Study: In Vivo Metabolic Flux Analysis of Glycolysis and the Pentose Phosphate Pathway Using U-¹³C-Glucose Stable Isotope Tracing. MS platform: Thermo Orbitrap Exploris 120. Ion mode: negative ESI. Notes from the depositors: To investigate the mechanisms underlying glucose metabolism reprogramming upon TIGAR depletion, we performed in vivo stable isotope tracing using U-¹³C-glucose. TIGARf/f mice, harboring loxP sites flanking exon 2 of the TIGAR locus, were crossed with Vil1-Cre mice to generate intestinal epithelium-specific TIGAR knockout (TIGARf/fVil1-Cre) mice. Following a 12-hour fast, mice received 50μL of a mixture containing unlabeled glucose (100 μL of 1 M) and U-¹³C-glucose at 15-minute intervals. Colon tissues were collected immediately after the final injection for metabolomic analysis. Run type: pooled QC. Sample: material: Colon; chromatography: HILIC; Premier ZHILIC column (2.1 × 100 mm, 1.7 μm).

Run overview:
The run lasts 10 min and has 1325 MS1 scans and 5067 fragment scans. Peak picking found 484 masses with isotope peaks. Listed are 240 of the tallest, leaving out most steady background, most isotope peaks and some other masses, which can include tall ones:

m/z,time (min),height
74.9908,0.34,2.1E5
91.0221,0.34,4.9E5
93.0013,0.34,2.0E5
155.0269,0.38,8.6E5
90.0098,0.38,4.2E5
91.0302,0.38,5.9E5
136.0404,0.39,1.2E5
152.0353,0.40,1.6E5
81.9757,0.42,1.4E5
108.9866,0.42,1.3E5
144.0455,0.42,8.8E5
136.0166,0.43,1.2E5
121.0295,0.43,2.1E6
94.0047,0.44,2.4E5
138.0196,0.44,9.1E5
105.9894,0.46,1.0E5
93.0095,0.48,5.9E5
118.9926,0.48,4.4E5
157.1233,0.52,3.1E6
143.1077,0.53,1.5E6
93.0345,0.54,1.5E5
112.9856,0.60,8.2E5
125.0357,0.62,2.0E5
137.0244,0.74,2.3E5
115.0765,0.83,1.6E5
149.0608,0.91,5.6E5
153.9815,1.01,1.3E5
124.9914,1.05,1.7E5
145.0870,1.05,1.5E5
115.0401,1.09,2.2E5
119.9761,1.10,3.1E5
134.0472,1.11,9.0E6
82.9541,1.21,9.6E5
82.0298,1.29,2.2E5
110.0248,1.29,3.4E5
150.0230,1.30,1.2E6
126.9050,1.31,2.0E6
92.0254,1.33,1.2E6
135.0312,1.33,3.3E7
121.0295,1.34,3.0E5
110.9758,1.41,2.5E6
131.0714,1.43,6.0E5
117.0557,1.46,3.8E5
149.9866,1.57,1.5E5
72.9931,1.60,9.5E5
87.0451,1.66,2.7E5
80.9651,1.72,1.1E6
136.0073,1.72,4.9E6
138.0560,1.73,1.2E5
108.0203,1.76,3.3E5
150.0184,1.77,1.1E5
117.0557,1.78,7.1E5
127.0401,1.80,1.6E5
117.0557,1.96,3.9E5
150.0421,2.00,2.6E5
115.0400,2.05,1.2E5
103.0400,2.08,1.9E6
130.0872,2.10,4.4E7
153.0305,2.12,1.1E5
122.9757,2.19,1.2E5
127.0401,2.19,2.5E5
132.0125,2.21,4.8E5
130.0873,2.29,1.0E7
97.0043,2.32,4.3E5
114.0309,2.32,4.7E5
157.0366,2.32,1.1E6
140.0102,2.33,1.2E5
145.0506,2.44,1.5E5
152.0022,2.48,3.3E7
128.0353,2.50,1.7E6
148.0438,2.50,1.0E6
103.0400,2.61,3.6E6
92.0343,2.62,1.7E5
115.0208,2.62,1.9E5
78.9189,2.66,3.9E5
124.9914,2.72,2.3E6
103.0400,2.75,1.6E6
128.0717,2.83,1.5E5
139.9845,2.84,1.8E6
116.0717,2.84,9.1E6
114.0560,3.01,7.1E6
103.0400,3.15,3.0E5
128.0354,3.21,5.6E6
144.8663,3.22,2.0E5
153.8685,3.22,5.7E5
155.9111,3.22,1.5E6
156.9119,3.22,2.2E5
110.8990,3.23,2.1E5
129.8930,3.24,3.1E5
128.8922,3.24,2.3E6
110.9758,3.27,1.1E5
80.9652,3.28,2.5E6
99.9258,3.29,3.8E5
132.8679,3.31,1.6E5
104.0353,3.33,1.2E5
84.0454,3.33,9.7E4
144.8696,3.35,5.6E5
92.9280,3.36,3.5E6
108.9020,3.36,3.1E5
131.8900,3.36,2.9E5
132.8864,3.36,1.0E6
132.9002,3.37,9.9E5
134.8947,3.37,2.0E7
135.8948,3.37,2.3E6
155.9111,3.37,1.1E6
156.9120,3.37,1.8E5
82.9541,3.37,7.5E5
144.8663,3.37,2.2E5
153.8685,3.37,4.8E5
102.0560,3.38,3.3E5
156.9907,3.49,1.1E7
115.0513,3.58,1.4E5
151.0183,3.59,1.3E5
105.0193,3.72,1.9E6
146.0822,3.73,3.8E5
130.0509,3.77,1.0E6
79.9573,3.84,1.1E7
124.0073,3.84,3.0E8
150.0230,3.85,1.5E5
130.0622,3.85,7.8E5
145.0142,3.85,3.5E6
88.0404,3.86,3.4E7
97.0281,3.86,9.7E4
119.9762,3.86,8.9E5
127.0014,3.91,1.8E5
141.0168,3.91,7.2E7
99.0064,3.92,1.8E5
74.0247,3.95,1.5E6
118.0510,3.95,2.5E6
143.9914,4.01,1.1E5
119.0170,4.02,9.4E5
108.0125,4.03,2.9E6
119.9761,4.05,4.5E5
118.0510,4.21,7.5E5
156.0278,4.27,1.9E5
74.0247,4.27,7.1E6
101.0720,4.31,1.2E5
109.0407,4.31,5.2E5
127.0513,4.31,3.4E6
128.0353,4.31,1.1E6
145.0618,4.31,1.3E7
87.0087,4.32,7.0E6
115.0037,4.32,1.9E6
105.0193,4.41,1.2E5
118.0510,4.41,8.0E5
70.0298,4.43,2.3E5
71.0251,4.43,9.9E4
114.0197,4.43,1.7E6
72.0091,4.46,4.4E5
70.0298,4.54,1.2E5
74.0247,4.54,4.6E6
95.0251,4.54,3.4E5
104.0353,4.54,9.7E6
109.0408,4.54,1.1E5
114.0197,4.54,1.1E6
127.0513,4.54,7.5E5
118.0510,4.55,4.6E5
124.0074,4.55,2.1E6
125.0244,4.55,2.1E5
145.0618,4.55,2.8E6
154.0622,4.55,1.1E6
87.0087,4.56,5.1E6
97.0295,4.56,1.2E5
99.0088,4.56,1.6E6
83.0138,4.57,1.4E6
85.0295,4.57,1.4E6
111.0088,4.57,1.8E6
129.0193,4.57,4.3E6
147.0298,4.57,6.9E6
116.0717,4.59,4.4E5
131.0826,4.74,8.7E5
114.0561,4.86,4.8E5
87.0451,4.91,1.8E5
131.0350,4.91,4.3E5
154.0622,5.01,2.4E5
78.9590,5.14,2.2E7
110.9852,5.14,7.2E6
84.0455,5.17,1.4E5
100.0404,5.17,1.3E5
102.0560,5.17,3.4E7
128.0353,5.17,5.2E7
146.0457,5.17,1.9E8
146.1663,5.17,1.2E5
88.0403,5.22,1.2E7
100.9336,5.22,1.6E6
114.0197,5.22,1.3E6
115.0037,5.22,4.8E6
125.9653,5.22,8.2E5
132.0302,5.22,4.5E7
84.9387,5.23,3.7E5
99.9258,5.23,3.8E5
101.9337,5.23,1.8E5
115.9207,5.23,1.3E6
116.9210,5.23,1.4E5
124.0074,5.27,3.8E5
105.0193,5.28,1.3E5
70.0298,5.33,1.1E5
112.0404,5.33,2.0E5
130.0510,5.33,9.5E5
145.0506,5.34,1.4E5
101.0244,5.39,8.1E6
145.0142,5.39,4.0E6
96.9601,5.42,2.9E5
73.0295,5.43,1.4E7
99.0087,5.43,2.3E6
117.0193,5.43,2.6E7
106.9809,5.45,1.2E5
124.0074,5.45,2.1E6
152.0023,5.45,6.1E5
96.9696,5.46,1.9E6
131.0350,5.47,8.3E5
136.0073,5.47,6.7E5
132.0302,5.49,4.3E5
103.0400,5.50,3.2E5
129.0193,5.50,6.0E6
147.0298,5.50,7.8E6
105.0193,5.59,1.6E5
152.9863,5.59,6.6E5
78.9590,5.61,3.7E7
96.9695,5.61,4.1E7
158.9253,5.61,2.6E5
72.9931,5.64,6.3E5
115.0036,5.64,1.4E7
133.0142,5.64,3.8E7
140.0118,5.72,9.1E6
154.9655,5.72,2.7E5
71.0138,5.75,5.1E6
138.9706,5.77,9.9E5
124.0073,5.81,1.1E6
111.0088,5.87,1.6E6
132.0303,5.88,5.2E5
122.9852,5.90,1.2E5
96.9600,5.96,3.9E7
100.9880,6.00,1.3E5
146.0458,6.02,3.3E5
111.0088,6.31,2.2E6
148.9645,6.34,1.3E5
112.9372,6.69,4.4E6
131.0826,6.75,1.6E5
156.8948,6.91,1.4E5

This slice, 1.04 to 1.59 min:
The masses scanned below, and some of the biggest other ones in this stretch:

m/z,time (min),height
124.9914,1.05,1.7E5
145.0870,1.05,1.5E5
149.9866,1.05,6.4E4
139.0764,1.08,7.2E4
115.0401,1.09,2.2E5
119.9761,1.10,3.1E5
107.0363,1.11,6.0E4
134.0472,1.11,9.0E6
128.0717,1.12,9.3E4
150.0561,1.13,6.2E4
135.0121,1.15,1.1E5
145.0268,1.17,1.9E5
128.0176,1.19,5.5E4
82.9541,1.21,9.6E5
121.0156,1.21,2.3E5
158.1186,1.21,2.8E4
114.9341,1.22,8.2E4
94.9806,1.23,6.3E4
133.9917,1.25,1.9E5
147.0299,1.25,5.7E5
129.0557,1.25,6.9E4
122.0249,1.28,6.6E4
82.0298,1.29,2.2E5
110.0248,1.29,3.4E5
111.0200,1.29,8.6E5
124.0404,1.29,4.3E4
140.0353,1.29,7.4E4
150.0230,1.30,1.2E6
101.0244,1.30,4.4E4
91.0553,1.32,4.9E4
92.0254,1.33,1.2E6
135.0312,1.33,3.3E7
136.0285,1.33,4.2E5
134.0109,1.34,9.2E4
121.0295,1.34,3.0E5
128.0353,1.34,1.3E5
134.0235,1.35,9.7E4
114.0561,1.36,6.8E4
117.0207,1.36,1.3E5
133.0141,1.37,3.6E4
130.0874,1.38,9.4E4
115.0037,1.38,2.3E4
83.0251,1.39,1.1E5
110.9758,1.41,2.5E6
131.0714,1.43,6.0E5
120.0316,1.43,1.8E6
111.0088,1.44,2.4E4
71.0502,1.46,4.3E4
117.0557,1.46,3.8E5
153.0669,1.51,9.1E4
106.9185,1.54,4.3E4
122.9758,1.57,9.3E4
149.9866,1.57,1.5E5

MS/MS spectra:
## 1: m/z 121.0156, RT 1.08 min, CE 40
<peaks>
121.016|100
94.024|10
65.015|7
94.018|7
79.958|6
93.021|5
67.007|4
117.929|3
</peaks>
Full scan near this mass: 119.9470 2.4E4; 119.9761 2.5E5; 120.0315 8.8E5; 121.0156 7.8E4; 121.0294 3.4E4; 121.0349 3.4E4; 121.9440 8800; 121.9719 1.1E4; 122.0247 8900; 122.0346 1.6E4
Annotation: Ion formula probably C4HN4O-. The spectrum may be mixed.

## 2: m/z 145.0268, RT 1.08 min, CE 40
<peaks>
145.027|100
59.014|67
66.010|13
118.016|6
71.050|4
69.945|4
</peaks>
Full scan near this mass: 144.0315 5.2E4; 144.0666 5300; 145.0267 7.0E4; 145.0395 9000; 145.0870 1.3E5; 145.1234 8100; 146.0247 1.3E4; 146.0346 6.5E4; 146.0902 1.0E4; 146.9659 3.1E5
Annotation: Ion formula C5HN6-; adduct and structure open. This scan alone may not settle the call. The spectrum may be mixed.

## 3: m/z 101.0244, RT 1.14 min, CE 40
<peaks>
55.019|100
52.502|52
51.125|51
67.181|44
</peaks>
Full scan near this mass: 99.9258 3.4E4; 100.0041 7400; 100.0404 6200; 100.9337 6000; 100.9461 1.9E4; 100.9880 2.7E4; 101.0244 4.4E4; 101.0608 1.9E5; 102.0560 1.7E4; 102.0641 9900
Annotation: Ion formula C4H5O3-; adduct and structure open. This scan alone may not settle the call. The spectrum may be mixed.

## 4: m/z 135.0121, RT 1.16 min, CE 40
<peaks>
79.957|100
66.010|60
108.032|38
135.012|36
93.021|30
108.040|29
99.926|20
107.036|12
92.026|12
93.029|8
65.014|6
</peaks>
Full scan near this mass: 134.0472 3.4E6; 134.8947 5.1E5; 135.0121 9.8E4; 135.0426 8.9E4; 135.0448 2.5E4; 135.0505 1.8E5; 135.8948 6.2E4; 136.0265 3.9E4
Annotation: C4H7O3S-; most likely C4H8O3S as [M-H]-. No structure assigned. The spectrum may be mixed.

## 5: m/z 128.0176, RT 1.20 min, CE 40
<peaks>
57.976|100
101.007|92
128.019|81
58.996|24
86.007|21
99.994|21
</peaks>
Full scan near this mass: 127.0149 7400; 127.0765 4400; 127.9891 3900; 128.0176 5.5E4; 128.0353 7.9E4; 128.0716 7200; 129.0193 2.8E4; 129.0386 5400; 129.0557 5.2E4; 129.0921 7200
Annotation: Mass differences fit HCN to 101.007. No formula scored well. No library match. The spectrum may be mixed.

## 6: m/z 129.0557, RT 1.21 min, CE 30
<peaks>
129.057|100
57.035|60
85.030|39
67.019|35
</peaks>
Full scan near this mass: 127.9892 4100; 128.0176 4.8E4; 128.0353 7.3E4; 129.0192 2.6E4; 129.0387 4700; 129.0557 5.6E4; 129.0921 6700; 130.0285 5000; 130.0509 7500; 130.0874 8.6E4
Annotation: Ion formula C6H9O3-; adduct and structure open. Estimated probability 1.00.
Assigned peaks:
  m/z 129.057 C6H9O3- (precursor)
  m/z 85.030 C4H5O2- (C2H4O lost)
  m/z 67.019 C4H3O- (C2H6O2 lost)
  m/z 57.035 C3H5O- (C3H4O2 lost)

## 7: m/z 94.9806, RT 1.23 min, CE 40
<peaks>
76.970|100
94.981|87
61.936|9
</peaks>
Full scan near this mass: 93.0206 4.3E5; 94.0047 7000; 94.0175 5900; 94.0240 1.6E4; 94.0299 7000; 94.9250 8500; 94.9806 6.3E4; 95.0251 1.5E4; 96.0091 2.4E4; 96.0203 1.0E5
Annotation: CH3O3S-; most likely CH4O3S as [M-H]-. No structure assigned. This scan alone may not settle the call. Estimated probability 0.71.
Chance of each structure for CH4O3S [M-H]-:
  Methanesulfonic acid, CS(=O)(=O)O: 0.23
  something else: 0.77
Assigned peaks:
  m/z 94.981 CH3O3S- (precursor)
  m/z 76.970 CHO2S- (H2O lost)

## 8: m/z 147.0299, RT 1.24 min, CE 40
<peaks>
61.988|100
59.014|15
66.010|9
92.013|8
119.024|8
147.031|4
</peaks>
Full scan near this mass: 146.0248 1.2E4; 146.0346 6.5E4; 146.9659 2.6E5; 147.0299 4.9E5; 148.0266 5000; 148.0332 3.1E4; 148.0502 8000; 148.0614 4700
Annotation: Ion formula C5H7O5-; adduct and structure open. Much of the strong signal is not assigned to this ion.

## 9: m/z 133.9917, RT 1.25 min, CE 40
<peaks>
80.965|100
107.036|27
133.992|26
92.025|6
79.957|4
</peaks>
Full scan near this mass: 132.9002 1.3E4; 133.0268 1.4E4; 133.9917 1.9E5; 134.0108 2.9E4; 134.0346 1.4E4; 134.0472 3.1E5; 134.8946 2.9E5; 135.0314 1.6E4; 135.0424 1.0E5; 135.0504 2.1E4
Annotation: [M-H]- of C3H5NO3S, probably 2-cyanoethanesulfonic acid, N#CCCS(=O)(=O)O. Estimated probability 0.77. Likely class: Organic sulfonic acids and derivatives. The spectrum may be mixed.
Chance of each structure for C3H5NO3S [M-H]-:
  2-cyanoethanesulfonic acid, N#CCCS(=O)(=O)O: 0.77
  something else: 0.23
Assigned peaks:
  m/z 133.992 C3H4NO3S- (precursor)
  m/z 80.965 HO3S- (C3H3N lost)

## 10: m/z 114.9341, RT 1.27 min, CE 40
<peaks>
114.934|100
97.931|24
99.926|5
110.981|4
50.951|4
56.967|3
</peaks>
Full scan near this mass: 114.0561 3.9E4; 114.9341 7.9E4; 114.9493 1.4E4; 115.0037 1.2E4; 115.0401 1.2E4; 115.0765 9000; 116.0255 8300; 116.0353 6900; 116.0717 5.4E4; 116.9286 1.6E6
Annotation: Reads as inorganic or metal-containing ion. Estimated probability 0.65.

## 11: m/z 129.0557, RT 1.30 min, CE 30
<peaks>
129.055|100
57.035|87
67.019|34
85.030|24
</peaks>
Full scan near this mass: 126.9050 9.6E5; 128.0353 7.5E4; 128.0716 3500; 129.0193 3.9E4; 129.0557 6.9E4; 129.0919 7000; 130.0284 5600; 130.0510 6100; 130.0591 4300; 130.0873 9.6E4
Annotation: Ion formula C6H9O3-; adduct and structure open. Estimated probability 1.00.
Assigned peaks:
  m/z 129.055 C6H9O3- (precursor)
  m/z 85.030 C4H5O2- (C2H4O lost)
  m/z 67.019 C4H3O- (C2H6O2 lost)
  m/z 57.035 C3H5O- (C3H4O2 lost)

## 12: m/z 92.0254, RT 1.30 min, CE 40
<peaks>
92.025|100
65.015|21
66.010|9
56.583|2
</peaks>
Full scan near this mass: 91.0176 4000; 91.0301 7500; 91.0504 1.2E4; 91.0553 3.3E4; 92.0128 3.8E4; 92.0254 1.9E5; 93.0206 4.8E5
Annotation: C4H2N3-; most likely C4H3N3 as [M-H]-. No structure assigned. Estimated probability 0.99.
Assigned peaks:
  m/z 92.025 C4H2N3- (precursor)
  m/z 65.015 C3HN2- (HCN lost)

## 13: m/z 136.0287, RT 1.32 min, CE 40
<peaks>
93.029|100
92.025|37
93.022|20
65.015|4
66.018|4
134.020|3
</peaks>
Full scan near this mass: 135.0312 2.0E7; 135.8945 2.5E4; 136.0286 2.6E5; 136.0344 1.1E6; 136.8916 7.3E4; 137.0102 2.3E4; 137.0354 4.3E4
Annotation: No formula scored well. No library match. The spectrum may be mixed.

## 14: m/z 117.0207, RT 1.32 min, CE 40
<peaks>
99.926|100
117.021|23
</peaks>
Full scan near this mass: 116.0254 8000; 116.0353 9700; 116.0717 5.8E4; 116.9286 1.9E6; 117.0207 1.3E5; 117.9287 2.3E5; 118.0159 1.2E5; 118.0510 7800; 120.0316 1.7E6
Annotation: Ion formula C5HN4-; adduct and structure open. Possibly formed in the source. The spectrum may be mixed.

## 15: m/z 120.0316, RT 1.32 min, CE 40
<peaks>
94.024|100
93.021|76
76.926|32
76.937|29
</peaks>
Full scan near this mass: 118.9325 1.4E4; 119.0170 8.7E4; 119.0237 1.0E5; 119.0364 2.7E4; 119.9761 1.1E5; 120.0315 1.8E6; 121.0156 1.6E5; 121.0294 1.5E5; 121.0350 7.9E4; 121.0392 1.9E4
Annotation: C4H2N5-; most likely C4H3N5 as [M-H]-. No structure assigned. Much of the strong signal is not assigned to this ion.

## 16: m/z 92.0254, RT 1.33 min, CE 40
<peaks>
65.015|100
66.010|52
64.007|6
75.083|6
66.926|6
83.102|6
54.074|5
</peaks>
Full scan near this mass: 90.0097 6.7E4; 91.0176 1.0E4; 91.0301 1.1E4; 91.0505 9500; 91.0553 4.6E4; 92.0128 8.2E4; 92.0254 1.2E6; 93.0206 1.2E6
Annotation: C4H2N3-; most likely C4H3N3 as [M-H]-. No structure assigned. Estimated probability 0.96.
Assigned peaks:
  m/z 65.015 C3HN2- (HCN lost)

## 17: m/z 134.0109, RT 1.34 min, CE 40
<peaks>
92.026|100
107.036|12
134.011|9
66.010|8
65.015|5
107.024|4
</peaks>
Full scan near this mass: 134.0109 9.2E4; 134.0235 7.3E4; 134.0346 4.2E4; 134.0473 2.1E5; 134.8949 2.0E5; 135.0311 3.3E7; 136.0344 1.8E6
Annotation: No formula scored well. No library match. The spectrum may be mixed.

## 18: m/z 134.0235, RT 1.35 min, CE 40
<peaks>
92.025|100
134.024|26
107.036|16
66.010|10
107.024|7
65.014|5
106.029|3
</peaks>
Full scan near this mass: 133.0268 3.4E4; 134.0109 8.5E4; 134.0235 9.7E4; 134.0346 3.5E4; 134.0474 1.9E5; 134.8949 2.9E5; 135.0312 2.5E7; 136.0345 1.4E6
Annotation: Fragments with one fitting formula: 92.025 C4H2N3-. No formula scored well. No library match. The spectrum may be mixed.

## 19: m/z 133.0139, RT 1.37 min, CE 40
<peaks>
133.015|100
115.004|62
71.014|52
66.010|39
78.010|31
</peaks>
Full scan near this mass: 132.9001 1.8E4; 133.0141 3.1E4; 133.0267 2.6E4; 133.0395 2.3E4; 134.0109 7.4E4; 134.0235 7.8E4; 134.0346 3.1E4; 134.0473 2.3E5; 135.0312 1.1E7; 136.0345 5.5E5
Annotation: Ion formula probably C4H5O5-. Estimated probability 0.83. The spectrum may be mixed.
Assigned peaks:
  m/z 133.015 C4H5O5- (precursor)
  m/z 115.004 C4H3O4- (H2O lost)
  m/z 71.014 C3H3O2- (CH2O3 lost)

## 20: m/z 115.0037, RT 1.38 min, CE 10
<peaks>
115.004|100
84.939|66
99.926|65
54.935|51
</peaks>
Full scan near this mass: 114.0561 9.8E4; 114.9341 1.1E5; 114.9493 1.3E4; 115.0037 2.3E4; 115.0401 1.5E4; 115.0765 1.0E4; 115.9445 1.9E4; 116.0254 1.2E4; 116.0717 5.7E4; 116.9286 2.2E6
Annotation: Ion formula probably C4H3O4-. The spectrum may be mixed.

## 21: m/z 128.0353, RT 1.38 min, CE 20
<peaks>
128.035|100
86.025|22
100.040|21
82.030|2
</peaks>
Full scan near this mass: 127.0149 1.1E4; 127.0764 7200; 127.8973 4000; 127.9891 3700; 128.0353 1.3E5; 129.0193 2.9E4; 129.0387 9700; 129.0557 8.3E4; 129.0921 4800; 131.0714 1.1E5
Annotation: Ion formula C5H6NO3-; adduct and structure open. Estimated probability 0.99.
Assigned peaks:
  m/z 128.035 C5H6NO3- (precursor)
  m/z 100.040 C4H6NO2- (CO lost)
  m/z 86.025 C3H4NO2- (C2H2O lost)
  m/z 82.030 C4H4NO- (CH2O2 lost)

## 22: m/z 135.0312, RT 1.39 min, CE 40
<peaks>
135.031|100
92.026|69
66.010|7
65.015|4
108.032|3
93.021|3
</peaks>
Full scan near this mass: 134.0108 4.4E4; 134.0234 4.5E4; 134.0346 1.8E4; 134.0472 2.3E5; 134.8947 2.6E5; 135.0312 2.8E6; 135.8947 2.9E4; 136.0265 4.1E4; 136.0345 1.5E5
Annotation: Ion formula C5H3N4O-; adduct and structure open. Estimated probability 1.00.
Assigned peaks:
  m/z 135.031 C5H3N4O- (precursor)
  m/z 92.026 C4H2N3- (HNCO lost)
  m/z 65.015 C3HN2- (C2H2N2O lost)

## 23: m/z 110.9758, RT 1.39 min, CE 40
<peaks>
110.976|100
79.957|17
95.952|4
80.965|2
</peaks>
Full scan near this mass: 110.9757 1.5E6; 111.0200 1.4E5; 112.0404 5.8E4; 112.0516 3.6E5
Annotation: [M-H]- of CH4O4S, probably Methyl bisulfate, COS(=O)(=O)O. Estimated probability 0.81.
Chance of each structure for CH4O4S [M-H]-:
  Methyl bisulfate, COS(=O)(=O)O: 0.81
  something else: 0.19
Assigned peaks:
  m/z 110.976 CH3O4S- (precursor)
  m/z 80.965 HO3S- (CH2O lost)

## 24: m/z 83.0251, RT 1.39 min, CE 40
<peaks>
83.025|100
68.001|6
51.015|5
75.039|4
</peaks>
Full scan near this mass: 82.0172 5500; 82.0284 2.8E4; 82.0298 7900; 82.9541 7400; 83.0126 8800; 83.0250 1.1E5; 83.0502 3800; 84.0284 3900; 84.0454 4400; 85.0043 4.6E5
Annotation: C3H3N2O-; most likely C3H4N2O as [M-H]-. No structure assigned.

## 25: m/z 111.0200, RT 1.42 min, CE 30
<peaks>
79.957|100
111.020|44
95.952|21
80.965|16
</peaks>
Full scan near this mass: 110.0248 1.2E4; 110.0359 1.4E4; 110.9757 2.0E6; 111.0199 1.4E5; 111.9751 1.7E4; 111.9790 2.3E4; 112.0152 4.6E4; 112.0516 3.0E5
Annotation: Reads as inorganic or metal-containing ion. Estimated probability 0.80. The spectrum may be mixed.

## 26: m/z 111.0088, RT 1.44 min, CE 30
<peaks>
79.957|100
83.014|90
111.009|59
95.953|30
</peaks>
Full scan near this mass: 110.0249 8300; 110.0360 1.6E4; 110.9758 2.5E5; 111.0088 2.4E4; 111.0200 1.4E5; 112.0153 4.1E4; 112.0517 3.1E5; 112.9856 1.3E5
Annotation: C5H3O3-; most likely C5H4O3 as [M-H]-. No structure assigned. The spectrum may be mixed.

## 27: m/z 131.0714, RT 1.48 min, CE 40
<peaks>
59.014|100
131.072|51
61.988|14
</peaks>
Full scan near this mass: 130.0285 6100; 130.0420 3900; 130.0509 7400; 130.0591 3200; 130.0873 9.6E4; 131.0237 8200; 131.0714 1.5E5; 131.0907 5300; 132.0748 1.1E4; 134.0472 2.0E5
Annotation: Ion formula C6H11O3-; adduct and structure open. Estimated probability 1.00.
Assigned peaks:
  m/z 131.072 C6H11O3- (precursor)
  m/z 59.014 C2H3O2- (C4H8O lost)

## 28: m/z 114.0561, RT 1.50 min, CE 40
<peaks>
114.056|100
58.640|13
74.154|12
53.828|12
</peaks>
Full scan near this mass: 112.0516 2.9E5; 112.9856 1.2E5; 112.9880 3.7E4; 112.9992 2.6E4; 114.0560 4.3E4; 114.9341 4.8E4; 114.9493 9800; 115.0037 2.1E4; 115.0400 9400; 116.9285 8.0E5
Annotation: Ion formula probably C5H8NO2-. This scan alone may not settle the call.

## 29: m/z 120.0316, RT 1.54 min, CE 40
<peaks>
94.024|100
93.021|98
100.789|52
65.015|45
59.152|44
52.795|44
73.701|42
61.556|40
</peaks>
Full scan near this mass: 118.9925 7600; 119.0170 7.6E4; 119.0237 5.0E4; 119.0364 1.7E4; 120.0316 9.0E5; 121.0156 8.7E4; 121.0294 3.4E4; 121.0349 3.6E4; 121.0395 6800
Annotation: C4H2N5-; most likely C4H3N5 as [M-H]-. No structure assigned. Much of the strong signal is not assigned to this ion.

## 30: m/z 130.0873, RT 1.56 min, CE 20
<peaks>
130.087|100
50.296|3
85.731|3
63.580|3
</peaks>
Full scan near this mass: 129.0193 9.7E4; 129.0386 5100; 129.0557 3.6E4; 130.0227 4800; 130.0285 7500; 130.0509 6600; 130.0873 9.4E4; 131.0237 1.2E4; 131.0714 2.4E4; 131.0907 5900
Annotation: Ion formula probably C6H12NO2-. This scan alone may not settle the call.

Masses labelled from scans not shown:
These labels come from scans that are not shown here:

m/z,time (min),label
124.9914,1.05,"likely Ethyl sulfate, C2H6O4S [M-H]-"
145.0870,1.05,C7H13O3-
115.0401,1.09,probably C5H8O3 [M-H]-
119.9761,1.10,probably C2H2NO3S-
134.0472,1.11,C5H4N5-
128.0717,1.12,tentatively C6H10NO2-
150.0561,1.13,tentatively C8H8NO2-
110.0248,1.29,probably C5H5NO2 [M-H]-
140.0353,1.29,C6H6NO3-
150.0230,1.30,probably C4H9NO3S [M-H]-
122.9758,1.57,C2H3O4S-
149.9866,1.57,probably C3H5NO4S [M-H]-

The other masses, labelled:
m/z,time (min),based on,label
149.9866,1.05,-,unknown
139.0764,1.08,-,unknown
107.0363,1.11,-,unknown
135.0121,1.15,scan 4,probably C4H8O3S [M-H]- (the spectrum may be mixed)
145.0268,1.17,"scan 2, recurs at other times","probably C5HN6- (the spectrum may be mixed) (perhaps background, or a peak's tail)"
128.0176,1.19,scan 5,unknown
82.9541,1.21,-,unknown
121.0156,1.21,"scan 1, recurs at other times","tentatively C4HN4O- (the spectrum may be mixed) (perhaps background, or a peak's tail)"
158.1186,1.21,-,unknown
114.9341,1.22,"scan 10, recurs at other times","probably an inorganic or metal-containing ion (perhaps background, or a peak's tail)"
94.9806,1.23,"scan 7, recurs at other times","probably CH4O3S [M-H]- (perhaps background, or a peak's tail)"
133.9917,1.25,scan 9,"likely 2-cyanoethanesulfonic acid, C3H5NO3S [M-H]- (the spectrum may be mixed)"
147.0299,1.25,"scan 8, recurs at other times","probably C5H7O5- (the spectrum may be mixed) (perhaps background, or a peak's tail)"
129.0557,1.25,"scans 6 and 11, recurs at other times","C6H9O3- (perhaps background, or a peak's tail)"
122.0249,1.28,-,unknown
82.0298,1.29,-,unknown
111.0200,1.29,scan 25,probably an inorganic or metal-containing ion
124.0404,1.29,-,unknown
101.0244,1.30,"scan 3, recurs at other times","probably C4H5O3- (the spectrum may be mixed) (perhaps background, or a peak's tail)"
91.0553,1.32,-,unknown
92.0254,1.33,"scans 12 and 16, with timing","C4H2N3-, probably an in-source fragment of the molecule that gives 135.0312 (C5H3N4O-)"
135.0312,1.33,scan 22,C5H3N4O-
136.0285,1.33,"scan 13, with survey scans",probably an isotope peak of 135.0312
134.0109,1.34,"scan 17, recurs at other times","unknown (perhaps background, or a peak's tail)"
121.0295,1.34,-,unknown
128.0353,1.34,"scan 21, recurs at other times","C5H6NO3- (perhaps background, or a peak's tail)"
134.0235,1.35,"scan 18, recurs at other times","unknown (perhaps background, or a peak's tail)"
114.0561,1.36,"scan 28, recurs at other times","tentatively C5H8NO2- (perhaps background, or a peak's tail)"
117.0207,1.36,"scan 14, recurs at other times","probably C5HN4- (the spectrum may be mixed) (perhaps background, or a peak's tail)"
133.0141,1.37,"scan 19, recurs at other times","tentatively C4H5O5- (the spectrum may be mixed) (perhaps background, or a peak's tail)"
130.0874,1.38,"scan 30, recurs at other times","tentatively C6H12NO2- (perhaps background, or a peak's tail)"
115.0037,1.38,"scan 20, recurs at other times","tentatively C4H3O4- (the spectrum may be mixed) (perhaps background, or a peak's tail)"
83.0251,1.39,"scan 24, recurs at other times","probably C3H4N2O [M-H]- (perhaps background, or a peak's tail)"
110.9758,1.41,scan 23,"likely Methyl bisulfate, CH4O4S [M-H]-"
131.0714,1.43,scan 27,C6H11O3-
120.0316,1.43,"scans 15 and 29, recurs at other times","probably C4H3N5 [M-H]- (the spectrum may be mixed) (perhaps background, or a peak's tail)"
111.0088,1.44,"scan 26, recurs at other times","probably C5H4O3 [M-H]- (the spectrum may be mixed) (perhaps background, or a peak's tail)"
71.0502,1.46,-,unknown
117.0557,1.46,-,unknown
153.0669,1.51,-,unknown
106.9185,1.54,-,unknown